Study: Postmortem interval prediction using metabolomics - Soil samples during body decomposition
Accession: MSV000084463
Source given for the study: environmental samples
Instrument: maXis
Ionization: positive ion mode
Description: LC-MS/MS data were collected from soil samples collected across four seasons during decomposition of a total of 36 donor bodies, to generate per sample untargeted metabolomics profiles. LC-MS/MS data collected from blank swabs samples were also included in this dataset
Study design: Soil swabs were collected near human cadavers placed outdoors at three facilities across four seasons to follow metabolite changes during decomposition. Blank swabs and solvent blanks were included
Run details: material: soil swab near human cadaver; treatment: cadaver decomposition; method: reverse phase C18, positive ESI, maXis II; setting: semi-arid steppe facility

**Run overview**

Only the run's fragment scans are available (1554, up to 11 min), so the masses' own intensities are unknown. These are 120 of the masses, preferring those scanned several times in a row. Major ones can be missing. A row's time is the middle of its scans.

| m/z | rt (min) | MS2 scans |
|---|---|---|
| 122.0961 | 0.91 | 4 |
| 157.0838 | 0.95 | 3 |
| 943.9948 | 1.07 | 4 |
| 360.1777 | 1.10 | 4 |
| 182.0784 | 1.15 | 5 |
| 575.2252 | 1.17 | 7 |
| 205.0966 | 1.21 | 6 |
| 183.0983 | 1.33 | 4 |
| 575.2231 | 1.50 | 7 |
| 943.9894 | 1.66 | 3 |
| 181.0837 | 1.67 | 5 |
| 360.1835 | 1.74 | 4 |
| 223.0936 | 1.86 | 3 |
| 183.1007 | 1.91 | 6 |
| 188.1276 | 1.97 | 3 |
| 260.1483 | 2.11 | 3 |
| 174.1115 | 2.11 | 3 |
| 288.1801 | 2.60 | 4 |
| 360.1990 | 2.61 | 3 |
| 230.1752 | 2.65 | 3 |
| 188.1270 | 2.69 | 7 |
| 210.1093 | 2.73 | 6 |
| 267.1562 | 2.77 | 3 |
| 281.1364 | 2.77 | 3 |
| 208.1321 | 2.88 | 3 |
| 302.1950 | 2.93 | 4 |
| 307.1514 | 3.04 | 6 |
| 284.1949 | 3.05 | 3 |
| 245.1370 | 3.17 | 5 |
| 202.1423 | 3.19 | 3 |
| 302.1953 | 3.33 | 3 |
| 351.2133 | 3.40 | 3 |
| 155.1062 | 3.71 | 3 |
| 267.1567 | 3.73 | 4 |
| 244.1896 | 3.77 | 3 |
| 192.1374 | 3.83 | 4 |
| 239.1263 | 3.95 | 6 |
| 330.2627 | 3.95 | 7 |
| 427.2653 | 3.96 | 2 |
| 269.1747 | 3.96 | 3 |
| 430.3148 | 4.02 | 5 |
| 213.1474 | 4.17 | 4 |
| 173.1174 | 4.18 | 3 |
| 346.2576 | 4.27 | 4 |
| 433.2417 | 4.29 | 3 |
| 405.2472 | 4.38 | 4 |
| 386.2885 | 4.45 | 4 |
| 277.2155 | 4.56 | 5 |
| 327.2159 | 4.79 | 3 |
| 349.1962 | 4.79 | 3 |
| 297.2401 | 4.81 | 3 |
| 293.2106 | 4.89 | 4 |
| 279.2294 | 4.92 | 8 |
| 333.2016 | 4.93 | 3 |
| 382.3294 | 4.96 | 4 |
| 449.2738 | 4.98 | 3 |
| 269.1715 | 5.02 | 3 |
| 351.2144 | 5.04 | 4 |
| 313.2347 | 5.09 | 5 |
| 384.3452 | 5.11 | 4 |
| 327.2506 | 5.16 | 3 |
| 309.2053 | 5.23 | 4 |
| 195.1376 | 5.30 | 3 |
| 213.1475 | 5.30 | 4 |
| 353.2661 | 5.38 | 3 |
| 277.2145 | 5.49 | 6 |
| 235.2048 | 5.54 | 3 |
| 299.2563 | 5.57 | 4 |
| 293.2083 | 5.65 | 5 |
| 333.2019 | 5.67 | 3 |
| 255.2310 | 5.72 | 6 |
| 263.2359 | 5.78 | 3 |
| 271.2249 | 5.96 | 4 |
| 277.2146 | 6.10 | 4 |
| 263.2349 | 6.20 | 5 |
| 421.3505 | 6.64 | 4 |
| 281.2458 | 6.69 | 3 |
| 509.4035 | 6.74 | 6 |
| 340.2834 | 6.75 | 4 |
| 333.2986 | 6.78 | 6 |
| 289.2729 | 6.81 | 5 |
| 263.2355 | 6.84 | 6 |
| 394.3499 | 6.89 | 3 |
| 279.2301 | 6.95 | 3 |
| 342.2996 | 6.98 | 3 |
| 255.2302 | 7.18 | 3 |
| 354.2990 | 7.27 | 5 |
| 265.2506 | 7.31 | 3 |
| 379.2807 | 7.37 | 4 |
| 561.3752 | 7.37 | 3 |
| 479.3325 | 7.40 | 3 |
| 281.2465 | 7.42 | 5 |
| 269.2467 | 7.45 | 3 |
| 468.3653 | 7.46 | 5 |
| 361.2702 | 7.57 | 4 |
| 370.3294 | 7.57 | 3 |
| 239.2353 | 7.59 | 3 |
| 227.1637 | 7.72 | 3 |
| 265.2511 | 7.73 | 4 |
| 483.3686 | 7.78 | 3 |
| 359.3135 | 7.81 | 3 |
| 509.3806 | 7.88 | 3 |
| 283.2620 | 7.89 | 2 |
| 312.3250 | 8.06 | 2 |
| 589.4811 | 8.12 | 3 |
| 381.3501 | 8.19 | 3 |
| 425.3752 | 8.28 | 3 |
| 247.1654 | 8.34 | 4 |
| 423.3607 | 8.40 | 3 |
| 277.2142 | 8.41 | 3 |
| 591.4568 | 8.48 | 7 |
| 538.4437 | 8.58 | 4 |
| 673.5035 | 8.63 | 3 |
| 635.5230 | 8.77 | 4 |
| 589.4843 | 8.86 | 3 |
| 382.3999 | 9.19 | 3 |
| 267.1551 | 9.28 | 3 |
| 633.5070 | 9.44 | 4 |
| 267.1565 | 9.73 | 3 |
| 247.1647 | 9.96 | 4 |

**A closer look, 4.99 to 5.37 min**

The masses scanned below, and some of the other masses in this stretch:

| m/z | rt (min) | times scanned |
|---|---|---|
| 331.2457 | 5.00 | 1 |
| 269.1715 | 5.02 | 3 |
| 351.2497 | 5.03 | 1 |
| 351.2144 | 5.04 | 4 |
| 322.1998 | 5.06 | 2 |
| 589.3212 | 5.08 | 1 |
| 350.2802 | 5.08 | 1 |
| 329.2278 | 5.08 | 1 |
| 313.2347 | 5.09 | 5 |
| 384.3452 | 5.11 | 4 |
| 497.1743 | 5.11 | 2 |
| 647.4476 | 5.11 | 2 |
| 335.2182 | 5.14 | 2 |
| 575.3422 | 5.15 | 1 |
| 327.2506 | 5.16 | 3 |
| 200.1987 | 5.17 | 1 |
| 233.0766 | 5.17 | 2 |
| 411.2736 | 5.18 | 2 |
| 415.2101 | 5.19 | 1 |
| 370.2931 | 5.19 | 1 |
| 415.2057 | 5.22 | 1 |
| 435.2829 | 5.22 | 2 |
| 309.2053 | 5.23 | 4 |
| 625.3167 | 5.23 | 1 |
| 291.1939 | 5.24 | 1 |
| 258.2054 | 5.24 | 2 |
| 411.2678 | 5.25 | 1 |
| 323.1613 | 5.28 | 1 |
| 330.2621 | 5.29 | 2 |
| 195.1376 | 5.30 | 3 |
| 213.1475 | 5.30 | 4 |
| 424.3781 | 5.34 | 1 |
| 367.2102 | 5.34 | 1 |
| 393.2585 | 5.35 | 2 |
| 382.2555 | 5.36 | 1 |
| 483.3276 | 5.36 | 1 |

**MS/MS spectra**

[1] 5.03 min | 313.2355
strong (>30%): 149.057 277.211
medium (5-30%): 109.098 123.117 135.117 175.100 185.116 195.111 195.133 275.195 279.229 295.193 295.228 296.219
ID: Ion formula probably C18H33O4+. Some main peaks are unassigned, so the spectrum may be mixed.

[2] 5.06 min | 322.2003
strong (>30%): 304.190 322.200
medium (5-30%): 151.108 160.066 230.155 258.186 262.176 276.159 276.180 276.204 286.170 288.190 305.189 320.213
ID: Ion formula probably C18H28NO4+.
Annotated peaks: 230.155 C15H20NO+ loss of C3H8O3; 258.186 C17H24NO+ loss of CH2O2 + H2O; 276.159 C16H22NO3+ loss of C2H6O; 304.190 C18H26NO3+ loss of H2O; 322.200 precursor

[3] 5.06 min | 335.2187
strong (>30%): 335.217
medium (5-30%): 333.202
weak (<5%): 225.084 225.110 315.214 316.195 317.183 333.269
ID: Ion C18H32NaO4+, likely [M+Na]+ of C18H32O4; structure open.

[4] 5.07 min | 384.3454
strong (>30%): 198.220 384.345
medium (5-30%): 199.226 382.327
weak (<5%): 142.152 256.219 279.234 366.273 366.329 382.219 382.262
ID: Ion formula probably C23H46NO3+.
Annotated peaks: 198.220 C13H28N+; 384.345 precursor

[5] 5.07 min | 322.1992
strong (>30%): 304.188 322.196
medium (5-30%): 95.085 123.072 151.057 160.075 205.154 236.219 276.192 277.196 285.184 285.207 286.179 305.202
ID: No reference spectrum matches. No formula scored well. Losses from the precursor: H2O to 304.188, 2 H2O to 286.179, CH2O2 to 276.192.

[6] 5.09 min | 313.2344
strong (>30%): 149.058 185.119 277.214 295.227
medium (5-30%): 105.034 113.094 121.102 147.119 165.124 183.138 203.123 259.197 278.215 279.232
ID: Elutes with scan 3, and the two masses fit one molecule, C18H32O4, as [M+Na]+ there and [M+H]+ here. That would make the ion C18H33O4+.
Annotated peaks: 105.034 C7H5O+; 121.102 C9H13+; 149.058 C9H9O2+; 183.138 C11H19O2+; 185.119 C10H17O3+; 277.214 C18H29O2+ loss of 2 H2O; 295.227 C18H31O3+ loss of H2O

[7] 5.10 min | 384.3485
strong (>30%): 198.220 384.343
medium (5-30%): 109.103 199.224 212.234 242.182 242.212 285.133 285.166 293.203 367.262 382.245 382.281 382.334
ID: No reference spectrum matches. Tentative formulas, best first: C23H46NO3+, score 0.33. By mass alone: 109.103 C8H13+.

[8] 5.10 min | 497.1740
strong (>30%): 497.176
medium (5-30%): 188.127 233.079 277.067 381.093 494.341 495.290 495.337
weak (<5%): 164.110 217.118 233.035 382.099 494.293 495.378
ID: The ion is C25H30NaO9+. This scan alone may not settle the call.

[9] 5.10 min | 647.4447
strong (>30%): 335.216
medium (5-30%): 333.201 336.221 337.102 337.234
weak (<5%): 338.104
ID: Comes out with scan 3, and the two masses fit one molecule, C18H32O4, as [M+Na]+ there and [2M+Na]+ here. The ion is then C36H64NaO8+.
Annotated peaks: 333.201 C18H30NaO4+; 335.216 C18H32NaO4+

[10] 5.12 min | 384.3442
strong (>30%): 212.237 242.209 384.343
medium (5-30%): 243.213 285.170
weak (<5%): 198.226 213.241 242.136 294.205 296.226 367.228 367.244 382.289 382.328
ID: Ion formula probably C23H46NO3+. This scan alone may not settle the call.
Annotated peaks: 212.237 C14H30N+; 242.209 C14H28NO2+; 384.343 precursor

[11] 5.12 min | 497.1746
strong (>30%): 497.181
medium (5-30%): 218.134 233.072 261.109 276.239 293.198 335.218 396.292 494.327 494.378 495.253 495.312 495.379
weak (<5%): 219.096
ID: Ion formula probably C25H30NaO9+. This scan alone may not settle the call.

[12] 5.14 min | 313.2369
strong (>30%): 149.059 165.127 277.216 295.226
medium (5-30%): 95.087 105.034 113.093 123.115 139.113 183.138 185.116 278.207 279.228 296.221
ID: Appears at about the same time as scan 3, and together they fit one molecule, C18H32O4, as [M+Na]+ there and [M+H]+ here. The ion is then C18H33O4+.
Annotated peaks: 95.087 C7H11+; 105.034 C7H5O+; 123.115 C9H15+; 139.113 C9H15O+; 149.059 C9H9O2+; 165.127 C11H17O+; 183.138 C11H19O2+; 185.116 C10H17O3+; 277.216 C18H29O2+ loss of 2 H2O; 295.226 C18H31O3+ loss of H2O

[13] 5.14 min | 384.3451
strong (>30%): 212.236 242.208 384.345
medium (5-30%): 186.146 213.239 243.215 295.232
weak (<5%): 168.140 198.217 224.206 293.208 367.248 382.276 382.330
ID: Ion formula probably C23H46NO3+. This scan alone may not settle the call.

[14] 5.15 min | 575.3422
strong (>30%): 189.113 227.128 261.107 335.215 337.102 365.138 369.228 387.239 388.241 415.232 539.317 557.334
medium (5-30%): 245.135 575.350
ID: Ion formula probably C29H51O11+.

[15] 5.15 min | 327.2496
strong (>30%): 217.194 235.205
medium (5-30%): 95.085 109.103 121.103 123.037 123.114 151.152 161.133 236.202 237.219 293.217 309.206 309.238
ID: A weak lead: MG 16:2, C19H34O4, [M+H]+.
Annotated peaks: 95.085 C7H11+; 109.103 C8H13+; 121.103 C9H13+; 161.133 C12H17+; 217.194 C16H25+; 235.205 C16H27O+ loss of C3H8O3; 237.219 C16H29O+ loss of C3H6O3

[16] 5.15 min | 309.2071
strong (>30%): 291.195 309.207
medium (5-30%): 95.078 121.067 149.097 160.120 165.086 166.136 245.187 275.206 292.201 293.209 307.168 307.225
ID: Ion formula probably C18H29O4+. This scan alone may not settle the call.

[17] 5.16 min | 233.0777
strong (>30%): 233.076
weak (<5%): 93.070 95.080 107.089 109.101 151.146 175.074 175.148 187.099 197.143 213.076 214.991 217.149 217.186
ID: Ion formula probably C11H14NaO4+. Another ion of the same compound would help confirm this.

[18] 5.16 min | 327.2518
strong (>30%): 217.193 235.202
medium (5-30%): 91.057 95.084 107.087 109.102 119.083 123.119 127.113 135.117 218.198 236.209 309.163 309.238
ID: Ion formula probably C19H35O4+. This spectrum alone may not be enough to confirm it. Some main peaks are unassigned, so the spectrum may be mixed.

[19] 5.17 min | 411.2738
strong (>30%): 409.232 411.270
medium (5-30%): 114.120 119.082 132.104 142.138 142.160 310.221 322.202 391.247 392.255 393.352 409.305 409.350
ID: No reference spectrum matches. No formula scored well. By mass alone: 142.160 C9H20N+.

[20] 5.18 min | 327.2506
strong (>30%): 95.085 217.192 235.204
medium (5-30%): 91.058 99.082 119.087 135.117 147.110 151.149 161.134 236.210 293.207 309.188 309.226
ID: Ion formula probably C19H35O4+.

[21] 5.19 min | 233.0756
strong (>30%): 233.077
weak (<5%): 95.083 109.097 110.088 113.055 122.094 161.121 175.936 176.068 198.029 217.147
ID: Ion formula probably C11H14NaO4+. Another ion of the same compound would help confirm this.

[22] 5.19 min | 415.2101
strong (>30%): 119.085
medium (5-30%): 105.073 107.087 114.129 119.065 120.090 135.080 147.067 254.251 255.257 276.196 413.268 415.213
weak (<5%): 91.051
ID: Tentatively CC(=O)OCC(=CC(=O)O)CCC1C(C=O)=CC(O)C2C(C)(C)CCCC12C or a related isomer (C22H32O6, [M+Na]+).
Annotated peaks: 107.087 C8H11+; 119.085 C9H11+; 135.080 C9H11O+; 147.067 C6H11O4+; 415.213 precursor
Structure candidates for C22H32O6 [M+Na]+, most likely first: 43% CC(=O)OCC(=CC(=O)O)CCC1C(C=O)=CC(O)C2C(C)(C)CCCC12C; 57% none of these

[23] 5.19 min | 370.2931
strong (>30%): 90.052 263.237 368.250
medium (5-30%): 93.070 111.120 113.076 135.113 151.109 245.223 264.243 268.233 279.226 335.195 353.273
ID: Ion formula probably C21H40NO4+. Some main peaks are unassigned, so the spectrum may be mixed.

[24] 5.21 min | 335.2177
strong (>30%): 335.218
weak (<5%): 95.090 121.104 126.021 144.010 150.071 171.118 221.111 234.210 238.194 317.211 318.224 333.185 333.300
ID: Ion formula probably C18H32NaO4+. Another ion of the same compound would help confirm this.

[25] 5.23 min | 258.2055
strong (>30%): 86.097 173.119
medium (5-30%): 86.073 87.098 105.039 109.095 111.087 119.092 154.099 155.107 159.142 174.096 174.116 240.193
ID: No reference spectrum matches. Tentative formulas, best first: C14H28NO3+, score 0.73. If right, neutral C14H27NO3, [M+H]+. Assuming C14H28NO3+: assigned ions: 173.119 C9H17O3+, 155.107 C9H15O2+, 86.097 C5H12N+.

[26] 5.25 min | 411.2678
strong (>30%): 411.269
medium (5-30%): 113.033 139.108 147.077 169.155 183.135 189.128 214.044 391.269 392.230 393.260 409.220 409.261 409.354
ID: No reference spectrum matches. No formula scored well. Losses from the precursor: H2O to 393.260. By mass alone: 113.033 C4H5N2O2+.

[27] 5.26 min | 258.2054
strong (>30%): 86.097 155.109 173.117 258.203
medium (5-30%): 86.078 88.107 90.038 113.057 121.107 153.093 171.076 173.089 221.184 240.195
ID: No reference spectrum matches. No formula scored well. Losses from the precursor: H2O to 240.195. By mass alone: 86.097 C5H12N+.

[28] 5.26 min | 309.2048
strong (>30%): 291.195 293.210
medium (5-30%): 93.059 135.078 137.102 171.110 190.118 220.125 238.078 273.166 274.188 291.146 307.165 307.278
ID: Ion formula probably C18H29O4+. Some main peaks are unassigned, so the spectrum may be mixed.

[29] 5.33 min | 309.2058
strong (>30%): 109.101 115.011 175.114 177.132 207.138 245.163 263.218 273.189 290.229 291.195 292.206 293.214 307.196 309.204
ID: Ion formula probably C18H29O4+. Some main peaks are unassigned, so the spectrum may be mixed.

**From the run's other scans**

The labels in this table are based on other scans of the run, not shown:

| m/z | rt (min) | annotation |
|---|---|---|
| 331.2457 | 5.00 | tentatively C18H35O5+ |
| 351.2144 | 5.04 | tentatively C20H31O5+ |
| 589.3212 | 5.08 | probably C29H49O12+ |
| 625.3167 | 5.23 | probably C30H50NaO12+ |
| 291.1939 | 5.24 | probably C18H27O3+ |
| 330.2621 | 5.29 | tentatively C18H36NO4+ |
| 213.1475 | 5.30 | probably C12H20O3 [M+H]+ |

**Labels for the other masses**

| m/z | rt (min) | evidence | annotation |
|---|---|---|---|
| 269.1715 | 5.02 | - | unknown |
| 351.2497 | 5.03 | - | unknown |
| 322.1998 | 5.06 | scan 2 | tentatively C18H28NO4+ |
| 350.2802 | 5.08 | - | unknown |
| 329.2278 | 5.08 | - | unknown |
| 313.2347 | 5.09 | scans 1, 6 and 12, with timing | probably [M+H]+ of the molecule that gives 335.2182 (C18H32O4) |
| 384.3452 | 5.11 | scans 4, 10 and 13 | tentatively C23H46NO3+ |
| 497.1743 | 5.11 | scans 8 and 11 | probably C25H30NaO9+ |
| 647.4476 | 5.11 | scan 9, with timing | probably [2M+Na]+ of the molecule that gives 335.2182 (C18H32O4) |
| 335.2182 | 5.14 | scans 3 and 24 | probably C18H32O4 [M+Na]+ |
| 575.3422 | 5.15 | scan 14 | tentatively C29H51O11+ |
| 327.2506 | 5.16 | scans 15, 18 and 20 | tentatively MG 16:2, C19H34O4 [M+H]+ |
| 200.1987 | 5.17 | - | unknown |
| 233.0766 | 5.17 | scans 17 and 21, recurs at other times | tentatively C11H14NaO4+ (perhaps background, or a peak's tail) |
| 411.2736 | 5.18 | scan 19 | unknown |
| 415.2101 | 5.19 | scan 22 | tentatively CC(=O)OCC(=CC(=O)O)CCC1C(C=O)=CC(O)C2C(C)(C)CCCC12C or an isomer, C22H32O6 [M+Na]+ |
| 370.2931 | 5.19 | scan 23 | tentatively C21H40NO4+ (the spectrum may be mixed) |
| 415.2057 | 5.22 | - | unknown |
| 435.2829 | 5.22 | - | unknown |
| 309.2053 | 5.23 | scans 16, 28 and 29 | tentatively C18H29O4+ |
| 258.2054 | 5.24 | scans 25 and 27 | unknown |
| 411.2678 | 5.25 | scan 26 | unknown |
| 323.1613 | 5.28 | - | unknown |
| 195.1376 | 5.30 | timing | probably [M+H-H2O]+ of the molecule that gives 213.1475 (C12H20O3) |
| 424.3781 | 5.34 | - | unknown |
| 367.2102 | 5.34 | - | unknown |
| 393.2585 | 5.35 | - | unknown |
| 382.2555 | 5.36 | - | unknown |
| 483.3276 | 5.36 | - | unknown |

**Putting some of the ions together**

- At 5.14 min, 3 masses probably come from one molecule, C18H32O4: 335.2182 [M+Na]+, 313.2347 [M+H]+ and 647.4476 [2M+Na]+.
- At 5.30 min, 2 masses probably come from one molecule, C12H20O3: 213.1475 [M+H]+ and 195.1376 [M+H-H2O]+.